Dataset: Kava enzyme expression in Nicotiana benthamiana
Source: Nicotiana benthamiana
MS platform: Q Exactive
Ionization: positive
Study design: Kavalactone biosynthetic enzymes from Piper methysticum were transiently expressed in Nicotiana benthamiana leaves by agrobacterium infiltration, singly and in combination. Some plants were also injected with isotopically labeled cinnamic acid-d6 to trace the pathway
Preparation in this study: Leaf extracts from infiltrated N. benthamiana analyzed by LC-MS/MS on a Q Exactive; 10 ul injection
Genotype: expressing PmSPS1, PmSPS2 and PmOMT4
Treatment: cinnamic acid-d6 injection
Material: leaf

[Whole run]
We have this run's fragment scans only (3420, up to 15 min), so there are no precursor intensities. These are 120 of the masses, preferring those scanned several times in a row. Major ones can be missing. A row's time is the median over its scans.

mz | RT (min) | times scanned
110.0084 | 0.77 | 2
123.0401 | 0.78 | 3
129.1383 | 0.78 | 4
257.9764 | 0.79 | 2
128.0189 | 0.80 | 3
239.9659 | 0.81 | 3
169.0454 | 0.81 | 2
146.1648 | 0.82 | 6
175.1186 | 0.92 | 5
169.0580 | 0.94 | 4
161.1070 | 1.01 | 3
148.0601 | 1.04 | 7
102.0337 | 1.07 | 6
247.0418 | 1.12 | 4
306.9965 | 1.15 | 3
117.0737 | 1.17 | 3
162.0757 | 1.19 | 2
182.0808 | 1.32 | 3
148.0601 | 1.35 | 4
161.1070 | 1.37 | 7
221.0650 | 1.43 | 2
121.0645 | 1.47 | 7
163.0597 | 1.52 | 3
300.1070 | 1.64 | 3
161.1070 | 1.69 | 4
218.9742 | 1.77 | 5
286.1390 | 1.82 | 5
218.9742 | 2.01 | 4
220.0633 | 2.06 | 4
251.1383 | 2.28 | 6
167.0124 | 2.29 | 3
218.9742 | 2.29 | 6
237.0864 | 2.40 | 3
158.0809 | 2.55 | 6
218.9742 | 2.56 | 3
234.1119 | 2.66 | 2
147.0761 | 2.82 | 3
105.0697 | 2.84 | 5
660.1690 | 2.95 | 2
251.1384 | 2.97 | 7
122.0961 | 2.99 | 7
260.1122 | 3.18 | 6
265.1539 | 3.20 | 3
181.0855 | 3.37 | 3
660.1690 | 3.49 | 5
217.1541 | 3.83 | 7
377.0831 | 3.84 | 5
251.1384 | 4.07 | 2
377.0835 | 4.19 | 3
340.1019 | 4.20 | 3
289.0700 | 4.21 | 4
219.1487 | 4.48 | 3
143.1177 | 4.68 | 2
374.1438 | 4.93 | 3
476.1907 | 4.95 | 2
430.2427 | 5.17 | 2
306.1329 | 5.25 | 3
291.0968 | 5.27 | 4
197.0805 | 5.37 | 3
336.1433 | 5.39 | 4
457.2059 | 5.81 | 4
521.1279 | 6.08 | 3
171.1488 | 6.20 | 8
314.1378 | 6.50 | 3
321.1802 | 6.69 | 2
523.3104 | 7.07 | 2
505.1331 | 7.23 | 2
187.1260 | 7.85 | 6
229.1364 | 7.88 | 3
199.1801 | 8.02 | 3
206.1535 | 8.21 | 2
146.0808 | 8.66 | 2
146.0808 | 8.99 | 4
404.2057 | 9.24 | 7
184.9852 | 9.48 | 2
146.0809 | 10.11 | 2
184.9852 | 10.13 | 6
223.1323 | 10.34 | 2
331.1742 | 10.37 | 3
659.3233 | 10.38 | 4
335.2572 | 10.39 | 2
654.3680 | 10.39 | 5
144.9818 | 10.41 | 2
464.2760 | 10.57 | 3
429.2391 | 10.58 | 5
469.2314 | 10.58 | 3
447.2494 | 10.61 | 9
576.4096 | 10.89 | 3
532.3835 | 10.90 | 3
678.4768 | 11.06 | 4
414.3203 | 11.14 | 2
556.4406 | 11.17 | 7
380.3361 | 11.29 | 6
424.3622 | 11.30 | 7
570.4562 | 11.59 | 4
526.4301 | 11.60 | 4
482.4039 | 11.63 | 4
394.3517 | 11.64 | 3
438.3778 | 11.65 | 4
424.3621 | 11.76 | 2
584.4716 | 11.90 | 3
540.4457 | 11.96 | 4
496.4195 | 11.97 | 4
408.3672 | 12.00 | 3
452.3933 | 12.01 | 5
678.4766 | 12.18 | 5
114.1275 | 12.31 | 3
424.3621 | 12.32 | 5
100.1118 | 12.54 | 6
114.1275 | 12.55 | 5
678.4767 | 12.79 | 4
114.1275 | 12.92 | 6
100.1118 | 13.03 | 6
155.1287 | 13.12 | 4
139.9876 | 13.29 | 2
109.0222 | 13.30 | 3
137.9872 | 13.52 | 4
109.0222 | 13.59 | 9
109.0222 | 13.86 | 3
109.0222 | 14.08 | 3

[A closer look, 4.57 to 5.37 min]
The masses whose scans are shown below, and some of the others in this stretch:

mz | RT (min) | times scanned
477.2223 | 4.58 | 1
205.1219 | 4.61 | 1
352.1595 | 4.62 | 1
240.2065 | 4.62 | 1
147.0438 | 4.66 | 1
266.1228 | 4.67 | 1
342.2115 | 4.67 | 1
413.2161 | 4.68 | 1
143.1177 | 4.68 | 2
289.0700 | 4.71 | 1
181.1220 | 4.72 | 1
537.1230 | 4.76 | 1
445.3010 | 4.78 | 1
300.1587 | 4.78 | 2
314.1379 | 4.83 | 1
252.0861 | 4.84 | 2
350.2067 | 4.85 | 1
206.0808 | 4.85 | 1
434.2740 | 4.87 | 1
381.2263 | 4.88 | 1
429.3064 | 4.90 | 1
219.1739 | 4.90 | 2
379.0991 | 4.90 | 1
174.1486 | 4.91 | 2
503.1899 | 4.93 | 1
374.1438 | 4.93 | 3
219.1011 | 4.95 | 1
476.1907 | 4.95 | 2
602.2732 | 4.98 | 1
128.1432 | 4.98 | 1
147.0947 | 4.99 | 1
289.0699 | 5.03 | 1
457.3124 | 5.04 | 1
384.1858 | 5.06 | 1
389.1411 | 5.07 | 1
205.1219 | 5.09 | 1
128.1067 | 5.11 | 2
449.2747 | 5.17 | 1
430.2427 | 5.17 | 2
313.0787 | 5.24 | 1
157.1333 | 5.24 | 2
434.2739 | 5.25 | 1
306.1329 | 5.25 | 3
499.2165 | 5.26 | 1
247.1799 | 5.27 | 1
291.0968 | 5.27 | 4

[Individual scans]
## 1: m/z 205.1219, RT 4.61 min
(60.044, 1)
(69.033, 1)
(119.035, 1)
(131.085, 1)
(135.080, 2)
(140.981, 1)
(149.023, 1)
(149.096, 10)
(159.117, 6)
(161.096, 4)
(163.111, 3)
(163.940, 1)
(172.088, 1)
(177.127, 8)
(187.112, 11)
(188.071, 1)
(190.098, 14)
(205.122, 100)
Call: Ion formula C13H17O2+; adduct and structure open. Confidence 1.00.
Fragment ions: 69.033 C4H5O+ | 131.085 C10H11+ (loss of C3H6O2) | 135.080 C9H11O+ (loss of C4H6O) | 149.096 C10H13O+ (loss of C3H4O) | 159.117 C12H15+ (loss of CH2O2) | 161.096 C11H13O+ (loss of C2H4O) | 163.111 C11H15O+ (loss of C2H2O) | 177.127 C12H17O+ (loss of CO) | 187.112 C13H15O+ (loss of H2O) | 190.098 C12H14O2+• | 205.122 C13H17O2+ (precursor)

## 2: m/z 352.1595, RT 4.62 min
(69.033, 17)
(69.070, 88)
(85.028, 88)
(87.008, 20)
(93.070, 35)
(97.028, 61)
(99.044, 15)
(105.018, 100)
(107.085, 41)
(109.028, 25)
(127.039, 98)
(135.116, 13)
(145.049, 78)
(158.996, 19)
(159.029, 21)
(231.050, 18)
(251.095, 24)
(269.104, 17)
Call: Ion C14H26NO9+, likely [M+NH4]+ of C14H22O9; structure open. Confidence 0.97.
Fragment ions: 69.033 C4H5O+ | 69.070 C5H9+ | 85.028 C4H5O2+ | 87.008 C3H3O3+ | 93.070 C7H9+ | 97.028 C5H5O2+ | 99.044 C5H7O2+ | 105.018 C3H5O4+ | 107.085 C8H11+ | 109.028 C6H5O2+ | 127.039 C6H7O3+ | 135.116 C10H15+ | 145.049 C6H9O4+ | 159.029 C6H7O5+
Structure candidates for C14H22O9 [M+NH4]+, most likely first: CC(C)=CCOC1OC(COC(=O)CC(=O)O)C(O)C(O)C1O (in silico) 0.10 | C=CC(C)(C)OC1OC(COC(=O)CC(=O)O)C(O)C(O)C1O (in silico) 0.04 | not listed 0.86

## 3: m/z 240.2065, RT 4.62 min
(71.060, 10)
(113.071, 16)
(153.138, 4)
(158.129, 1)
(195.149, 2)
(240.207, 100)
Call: Ion formula C13H26N3O+; adduct and structure open. Confidence 0.95.
Fragment ions: 71.060 C3H7N2+ | 113.071 C5H9N2O+ | 153.138 C9H17N2+ (loss of C4H9NO) | 158.129 C7H16N3O+ (loss of C6H10) | 195.149 C11H19N2O+ (loss of C2H7N) | 240.207 C13H26N3O+ (precursor)

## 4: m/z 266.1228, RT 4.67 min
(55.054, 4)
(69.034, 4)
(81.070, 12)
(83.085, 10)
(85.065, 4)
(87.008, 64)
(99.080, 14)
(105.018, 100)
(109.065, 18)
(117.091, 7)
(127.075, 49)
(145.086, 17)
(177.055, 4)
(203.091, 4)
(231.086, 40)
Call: Ion formula C10H20NO7+; adduct and structure open. Confidence 1.00.
Fragment ions: 81.070 C6H9+ | 83.085 C6H11+ | 85.065 C5H9O+ | 87.008 C3H3O3+ | 99.080 C6H11O+ | 105.018 C3H5O4+ | 109.065 C7H9O+ | 117.091 C6H13O2+ | 127.075 C7H11O2+ | 145.086 C7H13O3+ | 231.086 C10H15O6+ (loss of H2O + NH3)

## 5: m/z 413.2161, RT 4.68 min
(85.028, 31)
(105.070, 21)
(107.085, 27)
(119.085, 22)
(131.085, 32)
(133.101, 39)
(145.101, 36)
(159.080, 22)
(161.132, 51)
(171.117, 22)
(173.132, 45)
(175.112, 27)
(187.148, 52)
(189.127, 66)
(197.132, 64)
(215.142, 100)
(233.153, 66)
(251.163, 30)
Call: Ion formula C21H33O8+; adduct and structure open. Confidence 0.99. Class: Prenol lipids.
Fragment ions: 85.028 C4H5O2+ | 105.070 C8H9+ | 107.085 C8H11+ | 119.085 C9H11+ | 131.085 C10H11+ | 133.101 C10H13+ | 145.101 C11H13+ | 159.080 C11H11O+ | 161.132 C12H17+ | 171.117 C13H15+ | 173.132 C13H17+ | 175.112 C12H15O+ | 187.148 C14H19+ | 189.127 C13H17O+ | 197.132 C15H17+ | 215.142 C15H19O+ | 233.153 C15H21O2+ | 251.163 C15H23O3+

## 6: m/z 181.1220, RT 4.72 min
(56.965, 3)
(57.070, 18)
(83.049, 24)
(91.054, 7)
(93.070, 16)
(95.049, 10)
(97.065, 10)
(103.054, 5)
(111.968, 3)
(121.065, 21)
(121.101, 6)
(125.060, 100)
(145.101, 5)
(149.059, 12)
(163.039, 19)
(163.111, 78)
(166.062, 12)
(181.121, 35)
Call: Ion formula C11H17O2+; adduct and structure open. Confidence 1.00.
Fragment ions: 57.070 C4H9+ | 83.049 C5H7O+ (loss of C6H10O) | 91.054 C7H7+ (loss of C4H10O2) | 93.070 C7H9+ (loss of C4H8O2) | 95.049 C6H7O+ (loss of C5H10O) | 97.065 C6H9O+ (loss of C5H8O) | 103.054 C8H7+ | 121.065 C8H9O+ (loss of C3H8O) | 121.101 C9H13+ (loss of C2H4O2) | 125.060 C7H9O2+ (loss of C4H8) | 145.101 C11H13+ (loss of 2 H2O) | 163.111 C11H15O+ (loss of H2O) | 181.121 C11H17O2+ (precursor)

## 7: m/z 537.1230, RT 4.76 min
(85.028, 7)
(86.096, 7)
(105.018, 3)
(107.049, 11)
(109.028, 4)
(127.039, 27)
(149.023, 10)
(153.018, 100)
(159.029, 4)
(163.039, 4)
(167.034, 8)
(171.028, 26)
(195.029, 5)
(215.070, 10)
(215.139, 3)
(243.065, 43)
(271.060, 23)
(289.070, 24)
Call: Ion formula C24H25O14+; adduct and structure open. Confidence 1.00. Class: Flavonoids.
Fragment ions: 85.028 C4H5O2+ | 107.049 C7H7O+ | 109.028 C6H5O2+ | 127.039 C6H7O3+ | 149.023 C8H5O3+ | 153.018 C7H5O4+ | 163.039 C9H7O3+ | 167.034 C8H7O4+ | 171.028 C7H7O5+ | 195.029 C9H7O5+ | 215.070 C13H11O3+ | 243.065 C14H11O4+ | 271.060 C15H11O5+ | 289.070 C15H13O6+

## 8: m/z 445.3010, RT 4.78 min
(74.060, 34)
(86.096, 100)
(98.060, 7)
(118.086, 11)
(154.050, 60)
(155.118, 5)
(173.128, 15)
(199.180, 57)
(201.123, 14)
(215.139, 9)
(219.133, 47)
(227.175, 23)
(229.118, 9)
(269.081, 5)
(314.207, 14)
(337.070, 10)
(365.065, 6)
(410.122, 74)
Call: Ion C21H41N4O6+, likely [M+H]+ of C21H40N4O6; structure open. Confidence 0.99.
Fragment ions: 74.060 C3H8NO+ | 86.096 C5H12N+ | 98.060 C5H8NO+ | 118.086 C5H12NO2+ | 154.050 C7H8NO3+ | 155.118 C8H15N2O+ | 173.128 C8H17N2O2+ | 199.180 C11H23N2O+ | 201.123 C9H17N2O3+ | 215.139 C10H19N2O3+ | 219.133 C9H19N2O4+ | 227.175 C12H23N2O2+ | 229.118 C10H17N2O4+ | 314.207 C15H28N3O4+

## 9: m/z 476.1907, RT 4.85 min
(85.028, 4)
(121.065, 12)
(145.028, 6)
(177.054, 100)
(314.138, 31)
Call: Ion formula C24H30NO9+; adduct and structure open. Confidence 1.00. Class: Organooxygen compounds.
Fragment ions: 121.065 C8H9O+ | 145.028 C9H5O2+ | 177.054 C10H9O3+ | 314.138 C18H20NO4+

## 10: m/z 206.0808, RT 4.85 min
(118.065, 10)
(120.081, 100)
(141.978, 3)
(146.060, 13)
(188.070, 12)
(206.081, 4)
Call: Ion formula C11H12NO3+; adduct and structure open. Possibly formed in the source. Confidence 1.00.
Fragment ions: 118.065 C8H8N+ (loss of C3H4O3) | 120.081 C8H10N+ (loss of C3H2O3) | 146.060 C9H8NO+ (loss of C2H4O2) | 188.070 C11H10NO2+ (loss of H2O) | 206.081 C11H12NO3+ (precursor)

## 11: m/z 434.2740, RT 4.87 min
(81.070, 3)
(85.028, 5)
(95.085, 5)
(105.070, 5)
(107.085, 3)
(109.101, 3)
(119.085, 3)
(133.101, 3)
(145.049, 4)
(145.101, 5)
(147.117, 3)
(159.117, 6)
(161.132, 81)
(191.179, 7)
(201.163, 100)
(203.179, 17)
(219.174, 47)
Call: Ion C21H40NO8+, likely [M+NH4]+ of C21H36O8; structure open. Confidence 0.99. Class: Prenol lipids.
Fragment ions: 85.028 C4H5O2+ | 95.085 C7H11+ | 105.070 C8H9+ | 145.101 C11H13+ | 159.117 C12H15+ | 161.132 C12H17+ | 191.179 C14H23+ | 201.163 C15H21+ | 203.179 C15H23+ | 219.174 C15H23O+

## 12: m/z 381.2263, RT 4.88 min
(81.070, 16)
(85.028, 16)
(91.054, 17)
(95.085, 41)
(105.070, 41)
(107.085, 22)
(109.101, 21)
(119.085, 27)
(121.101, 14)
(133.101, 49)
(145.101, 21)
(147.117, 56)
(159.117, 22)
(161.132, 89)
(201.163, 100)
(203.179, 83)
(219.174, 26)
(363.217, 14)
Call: Appears at about the same time as scan 11, and together they fit one molecule, C21H36O8, as [M+NH4]+ there and [M+H-2H2O]+ here. The ion is then C21H33O6+.
Fragment ions: 81.070 C6H9+ | 85.028 C4H5O2+ | 91.054 C7H7+ | 95.085 C7H11+ | 105.070 C8H9+ | 107.085 C8H11+ | 109.101 C8H13+ | 119.085 C9H11+ | 121.101 C9H13+ | 133.101 C10H13+ | 145.101 C11H13+ | 147.117 C11H15+ | 159.117 C12H15+ | 161.132 C12H17+ | 201.163 C15H21+ | 203.179 C15H23+ | 219.174 C15H23O+ | 363.217 C21H31O5+ (loss of H2O)

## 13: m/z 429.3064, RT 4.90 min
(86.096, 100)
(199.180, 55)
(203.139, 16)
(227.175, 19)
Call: Ion C21H41N4O5+, likely [M+H]+ of C21H40N4O5; structure open. Confidence 0.99. Class: Polypeptides.
Fragment ions: 86.096 C5H12N+ | 199.180 C11H23N2O+ | 203.139 C9H19N2O3+ | 227.175 C12H23N2O2+

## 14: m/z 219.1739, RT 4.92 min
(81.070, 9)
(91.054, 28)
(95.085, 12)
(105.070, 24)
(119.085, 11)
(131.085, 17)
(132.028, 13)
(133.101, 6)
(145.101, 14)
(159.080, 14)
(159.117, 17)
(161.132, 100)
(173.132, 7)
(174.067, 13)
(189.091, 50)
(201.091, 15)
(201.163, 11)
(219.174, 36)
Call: Ion formula C15H23O+; adduct and structure open. Confidence 0.92.
Fragment ions: 81.070 C6H9+ | 91.054 C7H7+ | 95.085 C7H11+ | 105.070 C8H9+ | 119.085 C9H11+ | 131.085 C10H11+ (loss of C5H12O) | 133.101 C10H13+ (loss of C5H10O) | 145.101 C11H13+ (loss of C4H10O) | 159.117 C12H15+ (loss of C3H8O) | 161.132 C12H17+ (loss of C3H6O) | 173.132 C13H17+ (loss of C2H6O) | 201.163 C15H21+ (loss of H2O) | 219.174 C15H23O+ (precursor)

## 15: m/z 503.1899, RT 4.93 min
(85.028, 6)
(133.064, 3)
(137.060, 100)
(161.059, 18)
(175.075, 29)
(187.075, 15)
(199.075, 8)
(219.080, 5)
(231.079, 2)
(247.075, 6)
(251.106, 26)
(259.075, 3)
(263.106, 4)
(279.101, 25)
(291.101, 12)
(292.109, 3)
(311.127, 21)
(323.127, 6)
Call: Ion formula C26H31O10+; adduct and structure open. Confidence 1.00.
Fragment ions: 85.028 C4H5O2+ | 137.060 C8H9O2+ | 161.059 C10H9O2+ | 175.075 C11H11O2+ | 187.075 C12H11O2+ | 199.075 C13H11O2+ | 219.080 C16H11O+ | 247.075 C17H11O2+ | 251.106 C17H15O2+ | 279.101 C18H15O3+ | 291.101 C19H15O3+ | 311.127 C19H19O4+ | 323.127 C20H19O4+

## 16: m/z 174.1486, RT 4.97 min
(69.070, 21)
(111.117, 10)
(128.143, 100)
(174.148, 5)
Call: Ion C9H20NO2+, likely [M+H]+ of C9H19NO2; structure open. Confidence 0.99. Class: Carboxylic acids and derivatives.
Fragment ions: 69.070 C5H9+ | 111.117 C8H15+ (loss of CH5NO2) | 128.143 C8H18N+ (loss of CH2O2) | 174.148 C9H20NO2+ (precursor)
Structure candidates for C9H19NO2 [M+H]+, most likely first: 2-Amino-7-methyloctanoic acid, CC(C)CCCCC(N)C(=O)O 0.07 | 2-Aminononanoic acid, CCCCCCCC(N)C(=O)O 0.06 | not listed 0.87

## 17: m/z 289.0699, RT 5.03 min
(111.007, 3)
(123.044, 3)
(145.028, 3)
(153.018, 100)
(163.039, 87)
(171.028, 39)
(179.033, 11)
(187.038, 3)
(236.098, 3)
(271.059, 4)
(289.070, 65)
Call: Ion formula C15H13O6+; adduct and structure open. Confidence 1.00. Class: Linear 1,3-diarylpropanoids. Possibly formed in the source.
Fragment ions: 153.018 C7H5O4+ | 163.039 C9H7O3+ | 171.028 C7H7O5+ | 179.033 C9H7O4+ | 289.070 C15H13O6+ (precursor)

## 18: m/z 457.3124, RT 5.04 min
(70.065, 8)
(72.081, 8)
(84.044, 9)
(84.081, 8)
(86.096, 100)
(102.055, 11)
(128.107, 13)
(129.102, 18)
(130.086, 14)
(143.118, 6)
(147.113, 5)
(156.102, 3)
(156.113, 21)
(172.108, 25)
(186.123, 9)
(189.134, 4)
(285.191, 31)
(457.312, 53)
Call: Ion C21H41N6O5+, likely [M+H]+ of C21H40N6O5; structure open. Confidence 0.95.
Fragment ions: 70.065 C4H8N+ | 72.081 C4H10N+ | 84.044 C4H6NO+ | 84.081 C5H10N+ | 86.096 C5H12N+ | 102.055 C4H8NO2+ | 128.107 C7H14NO+ | 129.102 C6H13N2O+ | 130.086 C6H12NO2+ | 143.118 C7H15N2O+ | 147.113 C6H15N2O2+ | 156.113 C7H14N3O+ | 172.108 C7H14N3O2+ | 186.123 C8H16N3O2+ | 189.134 C7H17N4O2+ | 285.191 C13H25N4O3+ | 457.312 C21H41N6O5+ (precursor)

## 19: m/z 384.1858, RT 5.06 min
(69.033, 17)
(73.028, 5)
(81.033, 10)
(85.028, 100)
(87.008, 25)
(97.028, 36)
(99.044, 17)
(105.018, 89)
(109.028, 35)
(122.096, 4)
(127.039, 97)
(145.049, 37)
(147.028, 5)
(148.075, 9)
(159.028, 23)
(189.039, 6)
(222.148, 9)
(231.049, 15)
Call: Ion C15H30NO10+, likely [M+NH4]+ of C15H26O10; structure open. Confidence 1.00. Class: Organooxygen compounds.
Fragment ions: 69.033 C4H5O+ | 73.028 C3H5O2+ | 81.033 C5H5O+ | 85.028 C4H5O2+ | 87.008 C3H3O3+ | 97.028 C5H5O2+ | 99.044 C5H7O2+ | 105.018 C3H5O4+ | 109.028 C6H5O2+ | 127.039 C6H7O3+ | 145.049 C6H9O4+ | 147.028 C5H7O5+ | 159.028 C6H7O5+ | 189.039 C7H9O6+ | 222.148 C13H20NO2+
Structure candidates for C15H26O10 [M+NH4]+, most likely first: CCCCOCCOC1OC(COC(=O)CC(=O)O)C(O)C(O)C1O (in silico) 0.19 | not listed 0.81

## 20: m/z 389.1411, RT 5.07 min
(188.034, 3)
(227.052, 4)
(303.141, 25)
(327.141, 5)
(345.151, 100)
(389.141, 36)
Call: Appears at about the same time as scan 19, and together they fit one molecule, C15H26O10, as [M+NH4]+ there and [M+Na]+ here. That would make the ion C15H26NaO10+.
Fragment ions: 303.141 C12H24NaO7+ (loss of C3H2O3) | 327.141 C14H24NaO7+ (loss of CH2O3) | 345.151 C14H26NaO8+ (loss of CO2) | 389.141 C15H26NaO10+ (precursor)

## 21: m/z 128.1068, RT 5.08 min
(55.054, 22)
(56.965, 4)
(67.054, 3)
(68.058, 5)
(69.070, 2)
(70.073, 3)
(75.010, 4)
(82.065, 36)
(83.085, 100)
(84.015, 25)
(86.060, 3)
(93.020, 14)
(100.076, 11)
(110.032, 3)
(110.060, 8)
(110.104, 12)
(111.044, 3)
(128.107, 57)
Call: Ion formula C7H14NO+; adduct and structure open. Confidence 1.00.
Fragment ions: 55.054 C4H7+ (loss of C3H7NO) | 82.065 C5H8N+ (loss of C2H6O) | 83.085 C6H11+ (loss of CH3NO) | 100.076 C5H10NO+ (loss of C2H4) | 128.107 C7H14NO+ (precursor)
Structure candidates for C7H13NO [M+H]+, most likely first: N-Cyclohexylformamide, O=CNC1CCCCC1 0.38 | Cyclohexanecarboxamide, NC(=O)C1CCCCC1 0.06 | not listed 0.56

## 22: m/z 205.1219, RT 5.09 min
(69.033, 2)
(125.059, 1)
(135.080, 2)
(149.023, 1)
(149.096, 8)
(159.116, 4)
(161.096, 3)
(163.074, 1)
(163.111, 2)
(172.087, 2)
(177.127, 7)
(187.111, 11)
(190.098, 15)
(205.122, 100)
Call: Ion formula C13H17O2+; adduct and structure open. Confidence 1.00.
Fragment ions: 69.033 C4H5O+ | 135.080 C9H11O+ (loss of C4H6O) | 149.096 C10H13O+ (loss of C3H4O) | 159.116 C12H15+ (loss of CH2O2) | 161.096 C11H13O+ (loss of C2H4O) | 163.074 C10H11O2+ (loss of C3H6) | 163.111 C11H15O+ (loss of C2H2O) | 172.087 C12H12O+• | 177.127 C12H17O+ (loss of CO) | 187.111 C13H15O+ (loss of H2O) | 190.098 C12H14O2+• | 205.122 C13H17O2+ (precursor)

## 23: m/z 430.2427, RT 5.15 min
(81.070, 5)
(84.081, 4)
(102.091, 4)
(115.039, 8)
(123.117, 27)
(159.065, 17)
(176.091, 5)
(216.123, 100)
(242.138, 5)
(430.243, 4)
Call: Ion formula C21H36NO8+; adduct and structure open. Confidence 0.99. Class: Carboxylic acids and derivatives.
Fragment ions: 81.070 C6H9+ | 102.091 C5H12NO+ | 115.039 C5H7O3+ | 123.117 C9H15+ | 159.065 C7H11O4+ | 176.091 C7H14NO4+ | 216.123 C10H18NO4+ | 242.138 C12H20NO4+ | 430.243 C21H36NO8+ (precursor)

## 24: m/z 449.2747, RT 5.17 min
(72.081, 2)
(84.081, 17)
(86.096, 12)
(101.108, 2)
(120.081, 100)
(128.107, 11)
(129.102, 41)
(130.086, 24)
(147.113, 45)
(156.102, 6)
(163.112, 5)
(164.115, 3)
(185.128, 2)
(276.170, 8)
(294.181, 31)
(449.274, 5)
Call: Ion C23H37N4O5+, likely [M+H]+ of C23H36N4O5; structure open. Confidence 1.00. Class: Polypeptides.
Fragment ions: 84.081 C5H10N+ | 86.096 C5H12N+ | 120.081 C8H10N+ | 128.107 C7H14NO+ | 129.102 C6H13N2O+ | 130.086 C6H12NO2+ | 147.113 C6H15N2O2+ | 156.102 C8H14NO2+ | 163.112 C11H15O+ | 276.170 C15H22N3O2+ | 294.181 C15H24N3O3+ | 449.274 C23H37N4O5+ (precursor)
Structure candidates for C23H36N4O5 [M+H]+, most likely first: CCC(C)C(NC(C)=O)C(=O)NC(Cc1ccccc1)C(=O)NC(CCCCN)C(=O)O (in silico) 0.12 | CC(=O)NC(CC(C)C)C(=O)NC(Cc1ccccc1)C(=O)NC(CCCCN)C(=O)O (in silico) 0.08 | not listed 0.80

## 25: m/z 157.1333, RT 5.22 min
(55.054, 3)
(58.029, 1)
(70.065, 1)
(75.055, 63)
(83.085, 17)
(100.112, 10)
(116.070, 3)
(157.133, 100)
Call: Ion formula C8H17N2O+; adduct and structure open. Confidence 1.00.
Fragment ions: 55.054 C4H7+ | 75.055 C2H7N2O+ (loss of C6H10) | 83.085 C6H11+ (loss of C2H6N2O) | 100.112 C6H14N+ (loss of C2H3NO) | 157.133 C8H17N2O+ (precursor)

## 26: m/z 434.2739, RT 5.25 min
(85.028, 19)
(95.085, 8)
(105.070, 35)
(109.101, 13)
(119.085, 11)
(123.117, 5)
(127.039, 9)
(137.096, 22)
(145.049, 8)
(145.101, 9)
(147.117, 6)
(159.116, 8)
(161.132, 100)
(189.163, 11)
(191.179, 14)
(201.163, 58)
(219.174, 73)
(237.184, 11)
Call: Ion C21H40NO8+, likely [M+NH4]+ of C21H36O8; structure open. Confidence 0.99. Class: Prenol lipids.
Fragment ions: 85.028 C4H5O2+ | 95.085 C7H11+ | 105.070 C8H9+ | 109.101 C8H13+ | 119.085 C9H11+ | 123.117 C9H15+ | 127.039 C6H7O3+ | 137.096 C9H13O+ | 145.049 C6H9O4+ | 145.101 C11H13+ | 147.117 C11H15+ | 159.116 C12H15+ | 161.132 C12H17+ | 189.163 C14H21+ | 191.179 C14H23+ | 201.163 C15H21+ | 219.174 C15H23O+ | 237.184 C15H25O2+

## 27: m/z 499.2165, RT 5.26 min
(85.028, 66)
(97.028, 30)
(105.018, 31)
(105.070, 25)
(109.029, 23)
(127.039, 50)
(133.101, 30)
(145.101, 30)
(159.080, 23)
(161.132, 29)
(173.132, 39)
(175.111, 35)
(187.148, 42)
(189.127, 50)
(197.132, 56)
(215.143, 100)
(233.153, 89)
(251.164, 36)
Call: Formula only (level 4): ion C24H35O11+; adduct uncertain.
Fragment ions: 85.028 C4H5O2+ | 97.028 C5H5O2+ | 105.018 C3H5O4+ | 105.070 C8H9+ | 109.029 C6H5O2+ | 127.039 C6H7O3+ | 133.101 C10H13+ | 145.101 C11H13+ | 159.080 C11H11O+ | 161.132 C12H17+ | 173.132 C13H17+ | 175.111 C12H15O+ | 187.148 C14H19+ | 189.127 C13H17O+ | 197.132 C15H17+ | 215.143 C15H19O+ | 233.153 C15H21O2+ | 251.164 C15H23O3+

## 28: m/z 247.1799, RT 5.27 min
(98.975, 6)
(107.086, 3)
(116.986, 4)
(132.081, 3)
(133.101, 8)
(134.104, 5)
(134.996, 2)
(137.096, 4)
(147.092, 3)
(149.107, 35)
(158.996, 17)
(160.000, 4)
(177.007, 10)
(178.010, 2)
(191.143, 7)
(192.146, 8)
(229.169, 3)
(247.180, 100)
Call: Ion formula probably C15H23N2O+. Confidence 0.55.
Fragment ions: 107.086 C8H11+ | 132.081 C9H10N+ | 133.101 C10H13+ | 137.096 C9H13O+ | 147.092 C9H11N2+ | 149.107 C9H13N2+ (loss of C6H10O) | 191.143 C13H19O+ (loss of C2H4N2) | 229.169 C15H21N2+ (loss of H2O) | 247.180 C15H23N2O+ (precursor)
Structure candidates for C15H22N2O [M+H]+, most likely first: CCCCCC(=O)N1CCCC1c1cccnc1 0.34 | not listed 0.66

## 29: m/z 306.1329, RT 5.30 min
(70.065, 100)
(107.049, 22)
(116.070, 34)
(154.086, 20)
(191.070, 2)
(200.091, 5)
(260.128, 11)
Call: Ion C16H20NO5+, likely [M+H]+ of C16H19NO5; structure open. Confidence 0.98.
Fragment ions: 70.065 C4H8N+ | 107.049 C7H7O+ | 116.070 C5H10NO2+ | 154.086 C8H12NO2+ | 200.091 C9H14NO4+ | 260.128 C15H18NO3+ (loss of CH2O2)
Structure candidates for C16H19NO5 [M+H]+, most likely first: O=C(CCc1ccc(O)cc1)CC(=O)N1CCCC1C(=O)O (in silico) 0.17 | not listed 0.83

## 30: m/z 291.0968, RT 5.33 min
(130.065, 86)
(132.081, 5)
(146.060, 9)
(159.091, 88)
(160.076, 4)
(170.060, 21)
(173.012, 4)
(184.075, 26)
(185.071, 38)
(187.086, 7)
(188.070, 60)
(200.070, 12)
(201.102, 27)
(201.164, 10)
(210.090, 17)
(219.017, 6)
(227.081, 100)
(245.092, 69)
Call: [M+H]+ of C14H14N2O5; best candidate, uncertain: Malonyltryptophan, O=C(O)CC(=O)NC(Cc1c[nH]c2ccccc12)C(=O)O. Confidence 0.67. Class: Carboxylic acids and derivatives.
Fragment ions: 130.065 C9H8N+ | 132.081 C9H10N+ | 146.060 C9H8NO+ | 159.091 C10H11N2+ | 160.076 C10H10NO+ | 170.060 C11H8NO+ | 184.075 C12H10NO+ | 185.071 C11H9N2O+ | 187.086 C11H11N2O+ | 188.070 C11H10NO2+ | 200.070 C12H10NO2+ (loss of C2H5NO3) | 201.102 C12H13N2O+ (loss of C2H2O4) | 227.081 C13H11N2O2+ (loss of CH2O2 + H2O) | 245.092 C13H13N2O3+ (loss of CH2O2)
Structure candidates for C14H14N2O5 [M+H]+, most likely first: Malonyltryptophan, O=C(O)CC(=O)NC(Cc1c[nH]c2ccccc12)C(=O)O 0.67 | not listed 0.33

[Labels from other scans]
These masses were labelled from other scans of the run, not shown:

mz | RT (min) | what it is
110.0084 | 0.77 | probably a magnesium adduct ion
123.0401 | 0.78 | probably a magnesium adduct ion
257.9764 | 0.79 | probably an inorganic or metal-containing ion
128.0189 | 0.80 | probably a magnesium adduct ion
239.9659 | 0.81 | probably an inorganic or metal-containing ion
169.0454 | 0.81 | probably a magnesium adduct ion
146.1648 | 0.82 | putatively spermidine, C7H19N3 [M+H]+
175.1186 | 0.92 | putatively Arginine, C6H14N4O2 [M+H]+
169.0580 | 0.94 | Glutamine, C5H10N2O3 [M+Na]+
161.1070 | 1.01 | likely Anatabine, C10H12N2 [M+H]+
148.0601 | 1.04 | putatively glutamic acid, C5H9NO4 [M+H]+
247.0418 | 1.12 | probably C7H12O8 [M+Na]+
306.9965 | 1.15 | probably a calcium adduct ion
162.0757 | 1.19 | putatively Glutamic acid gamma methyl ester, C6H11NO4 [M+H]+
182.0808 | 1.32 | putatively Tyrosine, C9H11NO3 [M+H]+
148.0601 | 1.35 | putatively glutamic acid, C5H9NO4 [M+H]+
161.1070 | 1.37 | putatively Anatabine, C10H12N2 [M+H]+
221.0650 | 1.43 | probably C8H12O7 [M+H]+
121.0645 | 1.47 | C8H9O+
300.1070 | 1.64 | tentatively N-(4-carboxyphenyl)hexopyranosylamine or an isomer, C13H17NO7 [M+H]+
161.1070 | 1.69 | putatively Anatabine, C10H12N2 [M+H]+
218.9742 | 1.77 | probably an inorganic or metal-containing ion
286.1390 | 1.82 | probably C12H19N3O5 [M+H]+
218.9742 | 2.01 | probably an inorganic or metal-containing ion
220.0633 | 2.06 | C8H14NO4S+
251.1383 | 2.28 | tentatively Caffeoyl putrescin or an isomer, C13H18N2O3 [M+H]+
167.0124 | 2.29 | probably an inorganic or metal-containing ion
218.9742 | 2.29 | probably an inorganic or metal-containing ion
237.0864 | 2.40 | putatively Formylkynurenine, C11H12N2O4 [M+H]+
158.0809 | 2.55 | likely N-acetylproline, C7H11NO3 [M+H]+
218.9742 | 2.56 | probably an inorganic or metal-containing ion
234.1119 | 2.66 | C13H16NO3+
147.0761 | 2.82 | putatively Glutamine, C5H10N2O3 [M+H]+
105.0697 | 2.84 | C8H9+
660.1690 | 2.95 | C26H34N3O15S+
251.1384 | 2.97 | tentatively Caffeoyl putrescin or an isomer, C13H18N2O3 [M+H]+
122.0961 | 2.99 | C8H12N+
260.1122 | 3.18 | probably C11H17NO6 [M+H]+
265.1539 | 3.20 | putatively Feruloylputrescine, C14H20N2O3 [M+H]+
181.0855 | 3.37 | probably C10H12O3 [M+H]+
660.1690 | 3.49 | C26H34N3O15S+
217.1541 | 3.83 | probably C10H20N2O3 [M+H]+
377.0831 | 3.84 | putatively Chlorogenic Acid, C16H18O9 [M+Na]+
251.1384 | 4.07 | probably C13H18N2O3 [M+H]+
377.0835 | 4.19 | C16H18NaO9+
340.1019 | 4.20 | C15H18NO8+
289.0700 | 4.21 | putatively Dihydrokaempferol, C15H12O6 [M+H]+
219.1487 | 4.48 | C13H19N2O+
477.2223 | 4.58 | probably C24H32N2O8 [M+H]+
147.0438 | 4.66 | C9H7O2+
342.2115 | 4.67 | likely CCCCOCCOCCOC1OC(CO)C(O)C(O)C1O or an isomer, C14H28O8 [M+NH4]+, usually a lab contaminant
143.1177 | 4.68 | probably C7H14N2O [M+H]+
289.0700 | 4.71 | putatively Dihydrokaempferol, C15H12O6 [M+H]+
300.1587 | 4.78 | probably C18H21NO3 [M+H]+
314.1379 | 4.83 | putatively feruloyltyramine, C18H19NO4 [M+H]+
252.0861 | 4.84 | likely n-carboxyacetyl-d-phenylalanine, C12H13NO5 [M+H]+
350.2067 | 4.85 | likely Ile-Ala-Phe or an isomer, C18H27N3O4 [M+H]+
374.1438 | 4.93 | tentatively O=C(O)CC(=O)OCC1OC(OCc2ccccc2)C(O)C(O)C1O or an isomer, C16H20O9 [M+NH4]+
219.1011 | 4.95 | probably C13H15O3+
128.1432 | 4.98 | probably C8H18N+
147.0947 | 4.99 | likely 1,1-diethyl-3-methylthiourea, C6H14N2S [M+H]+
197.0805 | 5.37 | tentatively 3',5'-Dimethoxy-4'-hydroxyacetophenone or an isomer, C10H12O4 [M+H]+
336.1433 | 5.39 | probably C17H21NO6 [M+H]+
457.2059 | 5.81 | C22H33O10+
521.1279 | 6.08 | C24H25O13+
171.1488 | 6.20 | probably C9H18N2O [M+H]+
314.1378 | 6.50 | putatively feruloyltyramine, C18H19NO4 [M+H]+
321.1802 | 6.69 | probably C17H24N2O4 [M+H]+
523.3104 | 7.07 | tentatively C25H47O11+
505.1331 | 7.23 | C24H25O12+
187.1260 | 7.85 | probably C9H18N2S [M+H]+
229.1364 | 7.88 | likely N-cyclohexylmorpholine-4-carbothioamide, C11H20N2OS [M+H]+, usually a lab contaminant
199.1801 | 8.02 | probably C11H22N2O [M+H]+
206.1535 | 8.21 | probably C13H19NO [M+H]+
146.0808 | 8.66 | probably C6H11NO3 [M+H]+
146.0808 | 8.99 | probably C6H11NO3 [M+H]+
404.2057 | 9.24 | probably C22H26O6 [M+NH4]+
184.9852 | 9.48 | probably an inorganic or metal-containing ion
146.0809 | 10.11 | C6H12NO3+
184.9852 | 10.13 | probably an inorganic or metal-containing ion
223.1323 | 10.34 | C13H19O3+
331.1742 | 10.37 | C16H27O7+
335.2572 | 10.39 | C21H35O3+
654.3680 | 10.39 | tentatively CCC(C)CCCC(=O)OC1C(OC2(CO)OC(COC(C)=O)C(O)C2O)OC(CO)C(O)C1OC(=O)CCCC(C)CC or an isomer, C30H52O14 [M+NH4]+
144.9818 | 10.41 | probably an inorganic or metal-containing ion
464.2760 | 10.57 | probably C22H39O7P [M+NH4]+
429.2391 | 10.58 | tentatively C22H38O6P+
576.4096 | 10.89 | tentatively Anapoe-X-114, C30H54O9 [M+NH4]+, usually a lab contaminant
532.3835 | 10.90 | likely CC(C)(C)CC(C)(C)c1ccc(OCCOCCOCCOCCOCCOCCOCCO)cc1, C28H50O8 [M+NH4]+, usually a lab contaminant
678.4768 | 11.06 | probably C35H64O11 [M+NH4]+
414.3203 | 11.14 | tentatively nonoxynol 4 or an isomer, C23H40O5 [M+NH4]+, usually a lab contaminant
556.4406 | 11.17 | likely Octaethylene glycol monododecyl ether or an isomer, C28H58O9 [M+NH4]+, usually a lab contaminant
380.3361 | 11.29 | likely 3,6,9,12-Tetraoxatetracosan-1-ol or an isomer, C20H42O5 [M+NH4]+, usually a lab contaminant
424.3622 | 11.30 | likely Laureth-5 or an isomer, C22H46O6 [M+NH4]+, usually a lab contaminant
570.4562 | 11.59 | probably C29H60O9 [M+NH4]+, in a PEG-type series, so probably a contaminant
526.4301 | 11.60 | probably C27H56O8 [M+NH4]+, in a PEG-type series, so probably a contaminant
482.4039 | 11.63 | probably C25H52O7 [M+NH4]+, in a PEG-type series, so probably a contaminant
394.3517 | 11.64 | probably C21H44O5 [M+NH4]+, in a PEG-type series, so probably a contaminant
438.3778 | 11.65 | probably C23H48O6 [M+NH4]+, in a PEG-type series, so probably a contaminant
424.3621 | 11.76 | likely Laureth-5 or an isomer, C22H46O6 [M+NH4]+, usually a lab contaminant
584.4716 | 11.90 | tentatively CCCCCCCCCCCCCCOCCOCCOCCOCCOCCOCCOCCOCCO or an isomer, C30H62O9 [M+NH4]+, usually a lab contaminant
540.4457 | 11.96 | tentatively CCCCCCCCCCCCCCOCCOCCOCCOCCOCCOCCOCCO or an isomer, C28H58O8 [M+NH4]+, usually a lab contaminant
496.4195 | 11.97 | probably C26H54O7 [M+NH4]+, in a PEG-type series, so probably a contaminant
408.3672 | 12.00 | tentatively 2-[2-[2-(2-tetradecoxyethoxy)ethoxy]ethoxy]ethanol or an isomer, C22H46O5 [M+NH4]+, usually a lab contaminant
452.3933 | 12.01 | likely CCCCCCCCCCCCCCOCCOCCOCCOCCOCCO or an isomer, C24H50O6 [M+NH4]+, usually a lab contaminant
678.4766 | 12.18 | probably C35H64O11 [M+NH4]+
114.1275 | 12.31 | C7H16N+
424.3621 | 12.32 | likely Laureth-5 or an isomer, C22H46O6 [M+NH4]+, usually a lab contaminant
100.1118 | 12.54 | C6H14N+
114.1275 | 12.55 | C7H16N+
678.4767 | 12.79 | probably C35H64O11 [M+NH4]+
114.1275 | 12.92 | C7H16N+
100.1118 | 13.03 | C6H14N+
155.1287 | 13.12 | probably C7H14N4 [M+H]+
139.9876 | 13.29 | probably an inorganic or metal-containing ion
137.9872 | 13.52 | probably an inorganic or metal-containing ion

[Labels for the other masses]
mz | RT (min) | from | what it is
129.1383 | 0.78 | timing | probably [M+H-NH3]+ of the molecule that gives 146.1648 (putatively spermidine)
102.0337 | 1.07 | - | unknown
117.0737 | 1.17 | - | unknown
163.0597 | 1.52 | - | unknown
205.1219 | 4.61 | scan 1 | C13H17O2+
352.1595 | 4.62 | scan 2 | probably C14H22O9 [M+NH4]+
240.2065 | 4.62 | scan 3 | C13H26N3O+
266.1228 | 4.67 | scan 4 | C10H20NO7+
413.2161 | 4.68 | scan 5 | C21H33O8+
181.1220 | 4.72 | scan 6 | C11H17O2+
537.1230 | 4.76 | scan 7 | C24H25O14+
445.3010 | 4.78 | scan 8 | probably C21H40N4O6 [M+H]+
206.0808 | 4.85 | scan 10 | C11H12NO3+
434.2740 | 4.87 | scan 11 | probably C21H36O8 [M+NH4]+
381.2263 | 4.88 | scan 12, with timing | probably [M+H-2H2O]+ of the molecule that gives 434.2740 (C21H36O8)
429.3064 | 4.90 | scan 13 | probably C21H40N4O5 [M+H]+
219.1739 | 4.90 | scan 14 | C15H23O+
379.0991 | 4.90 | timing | probably [M+Na]+ of the molecule that gives 374.1438 (tentatively O=C(O)CC(=O)OCC1OC(OCc2ccccc2)C(O)C(O)C1O or an isomer)
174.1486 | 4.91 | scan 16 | probably C9H19NO2 [M+H]+
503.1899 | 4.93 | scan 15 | C26H31O10+
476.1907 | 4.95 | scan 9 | C24H30NO9+
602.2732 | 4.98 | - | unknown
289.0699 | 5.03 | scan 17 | C15H13O6+
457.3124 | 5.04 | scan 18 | probably C21H40N6O5 [M+H]+
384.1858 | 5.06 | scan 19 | probably C15H26O10 [M+NH4]+
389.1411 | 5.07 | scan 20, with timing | probably [M+Na]+ of the molecule that gives 384.1858 (C15H26O10)
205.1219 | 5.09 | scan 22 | C13H17O2+
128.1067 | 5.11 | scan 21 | C7H14NO+
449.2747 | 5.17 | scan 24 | probably C23H36N4O5 [M+H]+
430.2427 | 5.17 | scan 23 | C21H36NO8+
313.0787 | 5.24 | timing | probably [M+Na]+ of the molecule that gives 291.0968 (tentatively Malonyltryptophan)
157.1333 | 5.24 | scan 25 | C8H17N2O+
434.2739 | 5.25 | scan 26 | probably C21H36O8 [M+NH4]+
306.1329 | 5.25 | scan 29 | probably C16H19NO5 [M+H]+
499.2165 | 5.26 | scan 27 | C24H35O11+
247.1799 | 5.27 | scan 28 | tentatively C15H23N2O+
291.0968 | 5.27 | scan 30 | tentatively Malonyltryptophan, C14H14N2O5 [M+H]+
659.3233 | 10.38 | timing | probably [M+Na]+ of the molecule that gives 654.3680 (C30H52O14)
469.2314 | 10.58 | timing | probably [M+Na]+ of the molecule that gives 464.2760 (C22H39O7P)
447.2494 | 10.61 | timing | probably [M+H]+ of the molecule that gives 464.2760 (C22H39O7P)
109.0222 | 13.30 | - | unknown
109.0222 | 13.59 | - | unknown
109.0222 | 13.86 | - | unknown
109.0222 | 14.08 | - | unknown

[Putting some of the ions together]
- At 0.82 min, 2 masses probably come from one molecule, putatively spermidine (C7H19N3): 146.1648 [M+H]+ and 129.1383 [M+H-NH3]+.
- At 4.87 min, 2 masses probably come from one molecule, C21H36O8: 434.2740 [M+NH4]+ and 381.2263 [M+H-2H2O]+.
- At 4.93 min, 2 masses probably come from one molecule, tentatively O=C(O)CC(=O)OCC1OC(OCc2ccccc2)C(O)C(O)C1O or an isomer (C16H20O9): 374.1438 [M+NH4]+ and 379.0991 [M+Na]+.
- At 5.06 min, 2 masses probably come from one molecule, C15H26O10: 384.1858 [M+NH4]+ and 389.1411 [M+Na]+.
- At 5.27 min, 2 masses probably come from one molecule, tentatively Malonyltryptophan (C14H14N2O5): 291.0968 [M+H]+ and 313.0787 [M+Na]+.
- At 10.39 min, 2 masses probably come from one molecule, tentatively CCC(C)CCCC(=O)OC1C(OC2(CO)OC(COC(C)=O)C(O)C2O)OC(CO)C(O)C1OC(=O)CCCC(C)CC or an isomer (C30H52O14): 654.3680 [M+NH4]+ and 659.3233 [M+Na]+.
- At 10.57 min, 3 masses probably come from one molecule, C22H39O7P: 464.2760 [M+NH4]+, 447.2494 [M+H]+ and 469.2314 [M+Na]+.